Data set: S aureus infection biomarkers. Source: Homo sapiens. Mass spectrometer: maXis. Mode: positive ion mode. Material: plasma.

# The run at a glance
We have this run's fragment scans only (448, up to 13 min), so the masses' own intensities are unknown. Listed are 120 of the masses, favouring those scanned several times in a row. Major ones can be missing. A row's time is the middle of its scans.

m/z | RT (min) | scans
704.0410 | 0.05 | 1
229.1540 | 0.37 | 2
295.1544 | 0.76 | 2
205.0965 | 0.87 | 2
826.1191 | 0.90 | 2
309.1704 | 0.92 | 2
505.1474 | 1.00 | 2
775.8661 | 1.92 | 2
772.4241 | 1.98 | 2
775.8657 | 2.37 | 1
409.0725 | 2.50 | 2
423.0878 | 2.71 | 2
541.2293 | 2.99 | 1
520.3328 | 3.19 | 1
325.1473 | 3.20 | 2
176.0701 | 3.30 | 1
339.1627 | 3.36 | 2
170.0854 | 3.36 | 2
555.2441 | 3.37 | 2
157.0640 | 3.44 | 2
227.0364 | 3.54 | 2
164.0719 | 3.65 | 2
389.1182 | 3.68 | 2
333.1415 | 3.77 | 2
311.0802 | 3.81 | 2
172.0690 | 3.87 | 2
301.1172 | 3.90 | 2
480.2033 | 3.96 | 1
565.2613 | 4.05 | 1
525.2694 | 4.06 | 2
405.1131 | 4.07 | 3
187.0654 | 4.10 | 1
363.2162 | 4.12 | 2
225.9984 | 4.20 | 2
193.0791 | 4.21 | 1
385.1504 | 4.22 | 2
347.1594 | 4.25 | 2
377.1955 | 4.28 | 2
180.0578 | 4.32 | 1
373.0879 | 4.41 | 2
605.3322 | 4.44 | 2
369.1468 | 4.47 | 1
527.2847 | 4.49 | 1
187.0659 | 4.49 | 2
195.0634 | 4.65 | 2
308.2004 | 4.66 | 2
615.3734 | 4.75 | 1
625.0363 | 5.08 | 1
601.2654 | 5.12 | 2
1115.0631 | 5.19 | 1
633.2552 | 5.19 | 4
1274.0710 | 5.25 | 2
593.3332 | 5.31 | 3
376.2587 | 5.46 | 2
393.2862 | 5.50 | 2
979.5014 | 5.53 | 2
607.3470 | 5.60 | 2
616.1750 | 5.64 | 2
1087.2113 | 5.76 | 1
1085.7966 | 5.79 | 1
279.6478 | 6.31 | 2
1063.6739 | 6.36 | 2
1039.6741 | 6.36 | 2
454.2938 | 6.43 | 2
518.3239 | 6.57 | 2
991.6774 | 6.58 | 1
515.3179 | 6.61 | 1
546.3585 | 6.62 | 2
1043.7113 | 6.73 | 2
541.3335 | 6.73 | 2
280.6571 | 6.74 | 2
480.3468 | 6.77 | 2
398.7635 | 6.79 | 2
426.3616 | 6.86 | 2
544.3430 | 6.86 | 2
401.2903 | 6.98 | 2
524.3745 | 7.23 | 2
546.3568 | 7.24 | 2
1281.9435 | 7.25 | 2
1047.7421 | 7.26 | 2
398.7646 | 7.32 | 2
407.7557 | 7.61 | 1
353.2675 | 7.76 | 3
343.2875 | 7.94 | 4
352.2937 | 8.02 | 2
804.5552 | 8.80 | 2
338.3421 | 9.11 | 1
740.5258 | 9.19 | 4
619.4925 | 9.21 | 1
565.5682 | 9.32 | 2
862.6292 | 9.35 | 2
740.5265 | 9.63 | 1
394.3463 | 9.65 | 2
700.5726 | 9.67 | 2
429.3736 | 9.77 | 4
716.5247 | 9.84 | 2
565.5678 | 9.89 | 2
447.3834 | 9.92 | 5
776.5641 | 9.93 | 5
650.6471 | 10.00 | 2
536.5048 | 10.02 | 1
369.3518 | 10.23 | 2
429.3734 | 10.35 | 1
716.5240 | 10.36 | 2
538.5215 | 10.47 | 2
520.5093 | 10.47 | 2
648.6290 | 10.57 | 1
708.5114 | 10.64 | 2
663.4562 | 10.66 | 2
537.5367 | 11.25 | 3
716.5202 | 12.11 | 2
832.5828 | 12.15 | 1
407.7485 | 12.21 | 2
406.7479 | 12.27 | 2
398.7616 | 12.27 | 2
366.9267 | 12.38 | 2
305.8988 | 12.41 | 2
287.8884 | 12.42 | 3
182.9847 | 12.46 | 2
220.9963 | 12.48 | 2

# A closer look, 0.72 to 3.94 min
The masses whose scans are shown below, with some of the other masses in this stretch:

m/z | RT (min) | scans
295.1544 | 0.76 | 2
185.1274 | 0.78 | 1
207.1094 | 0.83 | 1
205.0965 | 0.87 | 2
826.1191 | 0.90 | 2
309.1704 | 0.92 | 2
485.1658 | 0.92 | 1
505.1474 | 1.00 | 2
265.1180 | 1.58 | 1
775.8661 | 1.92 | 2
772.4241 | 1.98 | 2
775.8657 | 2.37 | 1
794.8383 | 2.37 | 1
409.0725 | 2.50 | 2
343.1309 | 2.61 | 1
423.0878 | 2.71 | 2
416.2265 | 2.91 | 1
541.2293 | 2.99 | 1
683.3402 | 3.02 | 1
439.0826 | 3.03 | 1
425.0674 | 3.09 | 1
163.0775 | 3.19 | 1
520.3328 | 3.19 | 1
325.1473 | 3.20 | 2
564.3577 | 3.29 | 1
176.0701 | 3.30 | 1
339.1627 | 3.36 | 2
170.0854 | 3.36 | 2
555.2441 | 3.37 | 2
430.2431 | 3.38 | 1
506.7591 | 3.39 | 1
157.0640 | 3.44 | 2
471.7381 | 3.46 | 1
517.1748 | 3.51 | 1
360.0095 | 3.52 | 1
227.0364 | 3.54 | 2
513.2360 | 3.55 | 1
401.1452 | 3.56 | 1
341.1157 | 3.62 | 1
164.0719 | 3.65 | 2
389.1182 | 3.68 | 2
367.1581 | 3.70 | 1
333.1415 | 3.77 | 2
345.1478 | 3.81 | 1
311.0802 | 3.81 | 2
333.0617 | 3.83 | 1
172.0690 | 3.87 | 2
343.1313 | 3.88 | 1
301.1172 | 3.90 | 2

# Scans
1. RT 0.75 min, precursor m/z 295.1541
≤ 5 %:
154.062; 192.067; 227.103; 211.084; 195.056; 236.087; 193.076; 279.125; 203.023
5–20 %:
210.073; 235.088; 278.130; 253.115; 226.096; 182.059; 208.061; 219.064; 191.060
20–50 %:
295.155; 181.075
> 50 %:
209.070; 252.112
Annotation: C17H19N4O+; most likely C17H18N4O as [M+H]+. No structure assigned. Estimated probability 0.94. Class: Benzodiazepines.
Annotated peaks: 295.155 = C17H19N4O+ precursor; 278.130 = C17H16N3O+ loss of NH3; 252.112 = C15H14N3O+ loss of C2H5N; 235.088 = C15H11N2O+ loss of C2H8N2; 226.096 = C13H12N3O+ loss of C4H7N; 209.070 = C13H9N2O+ loss of C4H10N2; 191.060 = C13H7N2+; 182.059 = C12H8NO+; 181.075 = C12H9N2+
Chance of each structure for C17H18N4O [M+H]+: 6-piperazin-1-yl-11H-benzo[b][1,4]benzodiazepin-3-ol, Oc1ccc2c(c1)N=C(N1CCNCC1)c1ccccc1N2 (0.18); O=C1CC=CC2=C1C(N1CCNCC1)=Nc1ccccc1N2 (0.06); 6-piperazin-1-yl-11H-benzo[b][1,4]benzodiazepin-2-ol, Oc1ccc2c(c1)Nc1ccccc1C(N1CCNCC1)=N2 (in silico) (0.05); other (0.71)

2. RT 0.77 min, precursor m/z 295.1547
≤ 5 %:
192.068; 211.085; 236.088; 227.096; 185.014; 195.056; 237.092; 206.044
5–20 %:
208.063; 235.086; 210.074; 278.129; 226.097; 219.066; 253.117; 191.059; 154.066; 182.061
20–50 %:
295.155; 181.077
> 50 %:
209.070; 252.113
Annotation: C17H19N4O+; most likely C17H18N4O as [M+H]+. No structure assigned. Estimated probability 0.94.
Annotated peaks: 295.155 = C17H19N4O+ precursor; 278.129 = C17H16N3O+ loss of NH3; 252.113 = C15H14N3O+ loss of C2H5N; 235.086 = C15H11N2O+ loss of C2H8N2; 226.097 = C13H12N3O+ loss of C4H7N; 209.070 = C13H9N2O+ loss of C4H10N2; 191.059 = C13H7N2+; 182.061 = C12H8NO+; 181.077 = C12H9N2+; 154.066 = C11H8N+
Chance of each structure for C17H18N4O [M+H]+: 6-piperazin-1-yl-11H-benzo[b][1,4]benzodiazepin-3-ol, Oc1ccc2c(c1)N=C(N1CCNCC1)c1ccccc1N2 (0.18); O=C1CC=CC2=C1C(N1CCNCC1)=Nc1ccccc1N2 (0.06); 6-piperazin-1-yl-11H-benzo[b][1,4]benzodiazepin-2-ol, Oc1ccc2c(c1)Nc1ccccc1C(N1CCNCC1)=N2 (in silico) (0.05); other (0.71)

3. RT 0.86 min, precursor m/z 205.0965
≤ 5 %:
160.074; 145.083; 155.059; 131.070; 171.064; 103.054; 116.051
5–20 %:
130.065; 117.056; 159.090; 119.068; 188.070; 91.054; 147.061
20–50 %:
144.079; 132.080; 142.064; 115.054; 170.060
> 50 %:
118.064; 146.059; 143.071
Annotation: Level 2: Tryptophan | C11H12N2O2 | [M+H]+ | NC(Cc1c[nH]c2ccccc12)C(=O)O.
Annotated peaks: 188.070 = C11H10NO2+ loss of NH3; 170.060 = C11H8NO+ loss of H2O + NH3; 159.090 = C10H11N2+ tryptophan immonium; 146.059 = C9H8NO+ loss of C2H5NO; 144.079 = C10H10N+ loss of CH3NO2; 142.064 = C10H8N+ loss of CH5NO2; 132.080 = C9H10N+ loss of C2H3NO2; 130.065 = C9H8N+ indolylmethyl (quinolinium); 118.064 = C8H8N+ loss of C3H5NO2; 115.054 = C9H7+ loss of C2H6N2O2; 91.054 = C7H7+

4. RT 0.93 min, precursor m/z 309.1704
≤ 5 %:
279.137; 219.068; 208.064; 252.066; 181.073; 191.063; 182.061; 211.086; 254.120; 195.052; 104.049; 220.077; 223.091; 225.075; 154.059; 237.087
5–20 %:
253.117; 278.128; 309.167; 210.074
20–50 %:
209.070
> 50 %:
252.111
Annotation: [M+H]+ of C18H20N4O; a weak lead is CN1CCN(C2=Nc3cc(O)ccc3Nc3ccccc32)CC1 or something close to it. Estimated probability 0.51.
Annotated peaks: 309.167 = C18H21N4O+ precursor; 278.128 = C17H16N3O+ loss of CH5N; 252.111 = C15H14N3O+ loss of C3H7N; 209.070 = C13H9N2O+
Chance of each structure for C18H20N4O [M+H]+: CN1CCN(C2=Nc3cc(O)ccc3Nc3ccccc32)CC1 (0.25); CN1CCN(C2=Nc3ccc(O)cc3Nc3ccccc32)CC1 (in silico) (0.04); 6-(4-methylpiperazin-1-yl)benzo[b][1,4]benzoxazepin-8-amine, CN1CCN(C2=Nc3ccccc3Oc3ccc(N)cc32)CC1 (0.04); other (0.67)

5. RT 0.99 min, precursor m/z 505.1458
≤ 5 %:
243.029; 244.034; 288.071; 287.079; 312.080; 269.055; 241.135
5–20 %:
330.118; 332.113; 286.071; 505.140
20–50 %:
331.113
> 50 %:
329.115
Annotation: Neutral losses: C6H8O6 to 329.115. Tentative formulas, best first: C23H25N2O11+ 0.13. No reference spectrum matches.

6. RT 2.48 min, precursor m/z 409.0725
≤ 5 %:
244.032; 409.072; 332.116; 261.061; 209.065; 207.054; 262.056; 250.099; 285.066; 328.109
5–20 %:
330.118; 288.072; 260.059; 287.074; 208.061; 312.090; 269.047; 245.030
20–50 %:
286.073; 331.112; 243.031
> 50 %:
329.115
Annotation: Neutral losses: SO3 to 329.115. Tentative formulas, best first: C14H21N2O8S2+ 0.17. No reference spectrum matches.

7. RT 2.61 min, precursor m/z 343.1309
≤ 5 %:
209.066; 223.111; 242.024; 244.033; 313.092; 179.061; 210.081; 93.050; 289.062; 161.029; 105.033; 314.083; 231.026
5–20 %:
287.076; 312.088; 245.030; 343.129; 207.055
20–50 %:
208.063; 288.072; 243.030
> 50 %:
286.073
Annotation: C18H20ClN4O+; most likely C18H19ClN4O as [M+H]+. No structure assigned. Estimated probability 0.72.
Annotated peaks: 343.129 = C18H20ClN4O+ precursor; 312.088 = C17H15ClN3O+ loss of CH5N; 286.073 = C15H13ClN3O+ loss of C3H7N; 243.030 = C13H8ClN2O+; 208.063 = C10H11ClN3+
Chance of each structure for C18H19ClN4O [M+H]+: CN1CCN(C2=Nc3cc(Cl)c(O)cc3Nc3ccccc32)CC1 (0.11); CN1CCN(C2=Nc3cc(Cl)ccc3Nc3ccc(O)cc32)CC1 (0.10); CN1CCN(C2=Nc3cc(Cl)cc(O)c3Nc3ccccc32)CC1 (0.07); CN1CCN(C2=Nc3ccc(O)cc3Nc3ccc(Cl)cc32)CC1 (in silico) (0.05); CN1CCN(C2=Nc3ccccc3Nc3c(O)cc(Cl)cc32)CC1 (in silico) (0.04); other (0.63)

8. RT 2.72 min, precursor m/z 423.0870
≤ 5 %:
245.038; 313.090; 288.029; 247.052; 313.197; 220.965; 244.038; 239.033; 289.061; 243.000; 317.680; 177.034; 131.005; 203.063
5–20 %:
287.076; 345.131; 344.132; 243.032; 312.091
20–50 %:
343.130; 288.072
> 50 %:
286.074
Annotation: Tentative composition C18H20ClN4O4S+. Estimated probability 0.64.
Annotated peaks: 343.130 = C18H20ClN4O+ loss of SO3; 288.072 = C11H15ClN3O4+
Chance of each structure for C18H19ClN4O4S [M+H]+: CN1CCN(C2=Nc3cc(Cl)c(OS(=O)(=O)O)cc3Nc3ccccc32)CC1 (0.21); CN1CCN(C2=Nc3c(ccc(Cl)c3OS(=O)(=O)O)Nc3ccccc32)CC1 (0.10); CN1CCN(C2=Nc3cc(Cl)cc(OS(=O)(=O)O)c3Nc3ccccc32)CC1 (0.07); CN1CCN(C2=Nc3cc(Cl)ccc3Nc3ccc(OS(=O)(=O)O)cc32)CC1 (in silico) (0.03); other (0.59)

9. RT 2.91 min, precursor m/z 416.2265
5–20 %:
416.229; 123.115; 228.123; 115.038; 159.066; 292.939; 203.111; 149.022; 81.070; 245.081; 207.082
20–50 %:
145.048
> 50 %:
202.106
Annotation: C20H34NO8+; most likely C20H33NO8 as [M+H]+. No structure assigned. Estimated probability 0.80.
Annotated peaks: 416.229 = C20H34NO8+ precursor; 228.123 = C11H18NO4+; 207.082 = C15H11O+; 202.106 = C9H16NO4+; 159.066 = C7H11O4+; 149.022 = C8H5O3+; 145.048 = C6H9O4+; 123.115 = C9H15+; 115.038 = C5H7O3+; 81.070 = C6H9+
Chance of each structure for C20H33NO8 [M+H]+: COC(=O)CCC(=O)OC1CC(C)(C)N(CCOC(=O)CCC(=O)O)C(C)(C)C1 (in silico) (0.18); other (0.82)

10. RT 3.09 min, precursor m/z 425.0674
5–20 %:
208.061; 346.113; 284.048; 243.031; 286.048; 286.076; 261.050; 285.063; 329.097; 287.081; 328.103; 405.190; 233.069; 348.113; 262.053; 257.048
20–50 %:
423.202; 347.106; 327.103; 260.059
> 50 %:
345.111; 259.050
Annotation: Neutral losses: SO3 to 345.111, C2H8NO4P to 284.048. No confident formula. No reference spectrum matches.

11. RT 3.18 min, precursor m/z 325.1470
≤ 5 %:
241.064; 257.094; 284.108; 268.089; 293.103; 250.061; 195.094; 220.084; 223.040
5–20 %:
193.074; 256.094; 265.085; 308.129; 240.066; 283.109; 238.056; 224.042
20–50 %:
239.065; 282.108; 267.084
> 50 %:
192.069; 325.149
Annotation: Tentative formulas, best first: C18H21N4S+ 0.11. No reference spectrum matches.

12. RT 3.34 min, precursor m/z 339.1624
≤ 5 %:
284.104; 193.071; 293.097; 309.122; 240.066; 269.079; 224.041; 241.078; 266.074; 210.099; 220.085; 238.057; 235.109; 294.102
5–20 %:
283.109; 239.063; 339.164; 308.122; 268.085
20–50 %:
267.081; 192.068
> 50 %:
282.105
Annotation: C19H23N4S+; most likely C19H22N4S as [M+H]+. No structure assigned. Estimated probability 0.96.
Annotated peaks: 339.164 = C19H23N4S+ precursor; 308.122 = C18H18N3S+ loss of CH5N; 282.105 = C16H16N3S+ loss of C3H7N; 239.063 = C14H11N2S+
Chance of each structure for C19H22N4S [M+H]+: CSc1ccc2c(c1)N=C(N1CCN(C)CC1)c1ccccc1N2 (0.20); CSc1ccc2c(c1)C(N1CCN(C)CC1)=Nc1ccccc1N2 (in silico) (0.12); other (0.68)

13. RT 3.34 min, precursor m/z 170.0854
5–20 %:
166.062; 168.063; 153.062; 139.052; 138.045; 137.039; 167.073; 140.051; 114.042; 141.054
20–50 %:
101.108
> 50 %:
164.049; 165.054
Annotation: Reads as calcium adduct ion (CaC7H16NO+). Estimated probability 0.54.

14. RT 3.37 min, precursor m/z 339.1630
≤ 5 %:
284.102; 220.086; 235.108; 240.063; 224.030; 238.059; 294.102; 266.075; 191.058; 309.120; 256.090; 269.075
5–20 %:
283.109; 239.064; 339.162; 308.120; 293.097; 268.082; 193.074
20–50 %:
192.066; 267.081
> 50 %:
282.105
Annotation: C19H23N4S+; most likely C19H22N4S as [M+H]+. No structure assigned. Estimated probability 0.95.
Annotated peaks: 339.162 = C19H23N4S+ precursor; 308.120 = C18H18N3S+ loss of CH5N; 282.105 = C16H16N3S+ loss of C3H7N; 239.064 = C14H11N2S+; 193.074 = C13H9N2+
Chance of each structure for C19H22N4S [M+H]+: CSc1ccc2c(c1)N=C(N1CCN(C)CC1)c1ccccc1N2 (0.20); CSc1ccc2c(c1)C(N1CCN(C)CC1)=Nc1ccccc1N2 (in silico) (0.12); other (0.68)

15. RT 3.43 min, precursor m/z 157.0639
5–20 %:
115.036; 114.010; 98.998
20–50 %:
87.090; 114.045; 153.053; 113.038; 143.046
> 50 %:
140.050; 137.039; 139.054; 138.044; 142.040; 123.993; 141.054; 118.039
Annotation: Neutral losses: H2O to 139.054. No confident formula. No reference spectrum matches.

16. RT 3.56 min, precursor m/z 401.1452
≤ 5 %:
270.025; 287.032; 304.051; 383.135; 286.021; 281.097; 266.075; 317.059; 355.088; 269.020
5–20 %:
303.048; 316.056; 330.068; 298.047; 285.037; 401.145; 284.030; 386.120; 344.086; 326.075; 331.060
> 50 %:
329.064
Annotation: Tentative formulas, best first: C21H23FN2O3P+ 0.80; C19H21N4O6+ 0.19. The first would be C21H22FN2O3P as [M+H]+. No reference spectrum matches.

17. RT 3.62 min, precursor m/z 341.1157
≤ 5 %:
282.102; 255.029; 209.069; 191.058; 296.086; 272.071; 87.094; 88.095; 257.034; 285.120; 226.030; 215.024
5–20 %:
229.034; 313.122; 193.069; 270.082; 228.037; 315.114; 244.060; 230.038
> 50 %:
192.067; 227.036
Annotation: C18H18ClN4O+; most likely C18H17ClN4O as [M+H]+. No structure assigned. Estimated probability 0.82.
Annotated peaks: 313.122 = C17H18ClN4+ loss of CO; 255.029 = C14H8ClN2O+ loss of C4H10N2; 244.060 = C13H11ClN3+ loss of C5H7NO; 227.036 = C13H8ClN2+; 209.069 = C13H9N2O+
Chance of each structure for C18H17ClN4O [M+H]+: O=CN1CCN(C2=Nc3cc(Cl)ccc3Nc3ccccc32)CC1 (0.20); C[N+]1([O-])C=CN(C2=Nc3cc(Cl)ccc3Nc3ccccc32)CC1 (in silico) (0.08); C[N+]1([O-])C=CN(C2=Nc3ccccc3Nc3ccc(Cl)cc32)CC1 (in silico) (0.03); other (0.69)

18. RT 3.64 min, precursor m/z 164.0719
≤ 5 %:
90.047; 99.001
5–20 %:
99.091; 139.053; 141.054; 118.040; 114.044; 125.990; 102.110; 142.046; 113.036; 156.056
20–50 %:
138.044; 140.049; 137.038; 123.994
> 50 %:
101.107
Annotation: By mass alone: 101.107 C5H13N2+, 99.091 C5H11N2+. No confident formula. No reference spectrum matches.

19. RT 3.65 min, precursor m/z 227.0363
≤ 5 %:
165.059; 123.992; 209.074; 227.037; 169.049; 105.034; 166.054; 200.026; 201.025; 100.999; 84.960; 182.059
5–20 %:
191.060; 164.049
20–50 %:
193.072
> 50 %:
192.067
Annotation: C13H8ClN2+; most likely C13H7ClN2 as [M+H]+. No structure assigned. Estimated probability 0.76.
Annotated peaks: 227.037 = C13H8ClN2+ precursor; 191.060 = C13H7N2+ loss of HCl

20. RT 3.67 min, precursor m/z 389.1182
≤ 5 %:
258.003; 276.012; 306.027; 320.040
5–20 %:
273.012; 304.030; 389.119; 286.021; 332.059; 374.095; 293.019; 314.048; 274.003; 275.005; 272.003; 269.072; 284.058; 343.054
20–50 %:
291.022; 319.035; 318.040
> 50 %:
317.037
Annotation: Likely metal adduct ion. Estimated probability 0.54.

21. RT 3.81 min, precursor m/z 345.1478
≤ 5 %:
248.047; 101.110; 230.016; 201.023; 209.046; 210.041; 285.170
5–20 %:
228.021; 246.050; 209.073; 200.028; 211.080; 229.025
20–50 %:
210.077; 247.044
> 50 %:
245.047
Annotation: Tentatively CN1CCN(C(=O)c2ccccc2Nc2ccc(Cl)cc2N)CC1 (C18H21ClN4O, [M+H]+). Estimated probability 0.63.
Annotated peaks: 245.047 = C13H10ClN2O+; 228.021 = C13H7ClNO+; 210.077 = C10H13ClN3+; 209.073 = C12H14ClO+; 200.028 = C12H7ClN+
Chance of each structure for C18H21ClN4O [M+H]+: CN1CCN(C(=O)c2ccccc2Nc2ccc(Cl)cc2N)CC1 (0.63); other (0.37)

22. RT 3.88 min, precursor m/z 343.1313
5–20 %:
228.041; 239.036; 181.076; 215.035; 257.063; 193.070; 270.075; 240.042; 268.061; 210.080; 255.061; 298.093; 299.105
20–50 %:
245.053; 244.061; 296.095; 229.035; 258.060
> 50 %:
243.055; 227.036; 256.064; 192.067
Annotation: [M+H]+ of C18H19ClN4O. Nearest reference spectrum Clozapine N-oxide, [N+]1(C)([O-])CCN(C2=Nc3cc(Cl)ccc3Nc3ccccc32)CC1; the fit is partial, so an isomer is as likely.
Annotated peaks: 299.105 = C16H16ClN4+ loss of C2H4O; 296.095 = C17H15ClN3+ loss of CH5NO; 268.061 = C15H11ClN3+ loss of C3H9NO; 256.064 = C14H11ClN3+ loss of C4H9NO; 244.061 = C13H11ClN3+ loss of C5H9NO; 243.055 = C15H12ClO+; 239.036 = C14H8ClN2+; 227.036 = C13H8ClN2+; 215.035 = C12H8ClN2+; 210.080 = C10H13ClN3+

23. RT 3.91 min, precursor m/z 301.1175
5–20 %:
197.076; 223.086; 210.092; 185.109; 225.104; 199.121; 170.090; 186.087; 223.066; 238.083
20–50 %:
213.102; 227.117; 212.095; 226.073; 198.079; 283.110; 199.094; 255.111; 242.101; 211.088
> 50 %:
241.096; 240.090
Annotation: C16H17N2O4+; most likely C16H16N2O4 as [M+H]+. No structure assigned. Estimated probability 0.73.
Annotated peaks: 283.110 = C16H15N2O3+ loss of H2O; 255.111 = C15H15N2O2+ loss of CH2O2; 241.096 = C14H13N2O2+ loss of C2H4O2; 227.117 = C14H15N2O+ loss of C2H2O3; 225.104 = C14H13N2O+ loss of C2H4O3; 223.086 = C14H11N2O+ loss of C2H6O3; 213.102 = C13H13N2O+ loss of C3H4O3; 211.088 = C13H11N2O+ loss of C3H6O3; 210.092 = C14H12NO+ loss of C2H5NO3; 199.121 = C13H15N2+; 185.109 = C12H13N2+

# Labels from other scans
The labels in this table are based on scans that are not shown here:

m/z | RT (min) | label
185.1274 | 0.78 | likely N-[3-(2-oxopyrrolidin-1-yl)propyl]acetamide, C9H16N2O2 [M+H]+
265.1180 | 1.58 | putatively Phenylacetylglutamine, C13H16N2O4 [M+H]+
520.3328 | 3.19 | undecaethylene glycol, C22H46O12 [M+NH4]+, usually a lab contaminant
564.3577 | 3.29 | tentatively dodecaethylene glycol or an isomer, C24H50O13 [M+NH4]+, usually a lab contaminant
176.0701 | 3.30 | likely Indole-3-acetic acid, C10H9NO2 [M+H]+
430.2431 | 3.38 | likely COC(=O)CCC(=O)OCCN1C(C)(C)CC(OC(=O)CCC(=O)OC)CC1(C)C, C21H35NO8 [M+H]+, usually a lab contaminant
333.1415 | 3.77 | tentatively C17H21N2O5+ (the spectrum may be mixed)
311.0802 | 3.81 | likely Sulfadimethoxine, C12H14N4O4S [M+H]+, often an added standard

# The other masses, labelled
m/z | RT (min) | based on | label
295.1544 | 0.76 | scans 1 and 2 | probably C17H18N4O [M+H]+
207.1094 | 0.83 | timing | probably [M+Na]+ of the molecule that gives 185.1274 (likely N-[3-(2-oxopyrrolidin-1-yl)propyl]acetamide)
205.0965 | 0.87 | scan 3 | putatively Tryptophan, C11H12N2O2 [M+H]+
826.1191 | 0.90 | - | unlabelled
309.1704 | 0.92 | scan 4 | tentatively CN1CCN(C2=Nc3cc(O)ccc3Nc3ccccc32)CC1 or an isomer, C18H20N4O [M+H]+
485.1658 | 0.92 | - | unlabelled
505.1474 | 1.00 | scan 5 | unlabelled
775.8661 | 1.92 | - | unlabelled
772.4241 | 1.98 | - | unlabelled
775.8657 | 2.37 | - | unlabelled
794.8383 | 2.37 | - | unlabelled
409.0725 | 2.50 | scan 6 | unlabelled
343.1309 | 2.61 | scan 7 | probably C18H19ClN4O [M+H]+
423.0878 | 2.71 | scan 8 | tentatively C18H20ClN4O4S+
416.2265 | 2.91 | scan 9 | probably C20H33NO8 [M+H]+
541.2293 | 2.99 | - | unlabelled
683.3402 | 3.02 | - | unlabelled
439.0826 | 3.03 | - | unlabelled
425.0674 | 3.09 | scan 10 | unlabelled
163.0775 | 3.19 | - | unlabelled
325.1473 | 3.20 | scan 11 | unlabelled
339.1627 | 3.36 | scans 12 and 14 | probably C19H22N4S [M+H]+
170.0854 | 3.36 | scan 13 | probably a calcium adduct ion
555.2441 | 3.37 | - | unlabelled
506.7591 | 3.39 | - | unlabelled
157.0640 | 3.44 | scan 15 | unlabelled
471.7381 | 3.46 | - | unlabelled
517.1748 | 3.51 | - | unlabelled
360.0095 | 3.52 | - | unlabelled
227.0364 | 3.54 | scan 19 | probably C13H7ClN2 [M+H]+
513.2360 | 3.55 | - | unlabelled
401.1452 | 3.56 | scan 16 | unlabelled
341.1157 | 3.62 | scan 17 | probably C18H17ClN4O [M+H]+
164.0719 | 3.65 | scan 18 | unlabelled
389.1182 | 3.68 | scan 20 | probably a metal adduct ion
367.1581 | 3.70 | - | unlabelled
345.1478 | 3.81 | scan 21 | tentatively CN1CCN(C(=O)c2ccccc2Nc2ccc(Cl)cc2N)CC1, C18H21ClN4O [M+H]+
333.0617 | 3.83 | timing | probably [M+Na]+ of the molecule that gives 311.0802 (likely Sulfadimethoxine), often an added standard
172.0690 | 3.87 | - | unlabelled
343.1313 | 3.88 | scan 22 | tentatively Clozapine N-oxide or an isomer, C18H19ClN4O [M+H]+
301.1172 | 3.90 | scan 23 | probably C16H16N2O4 [M+H]+

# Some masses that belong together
- At 0.78 min, 2 masses probably come from one molecule, likely N-[3-(2-oxopyrrolidin-1-yl)propyl]acetamide (C9H16N2O2): 185.1274 [M+H]+ and 207.1094 [M+Na]+.
- At 3.81 min, 2 masses probably come from one molecule, likely Sulfadimethoxine (C12H14N4O4S), often an added standard: 311.0802 [M+H]+ and 333.0617 [M+Na]+.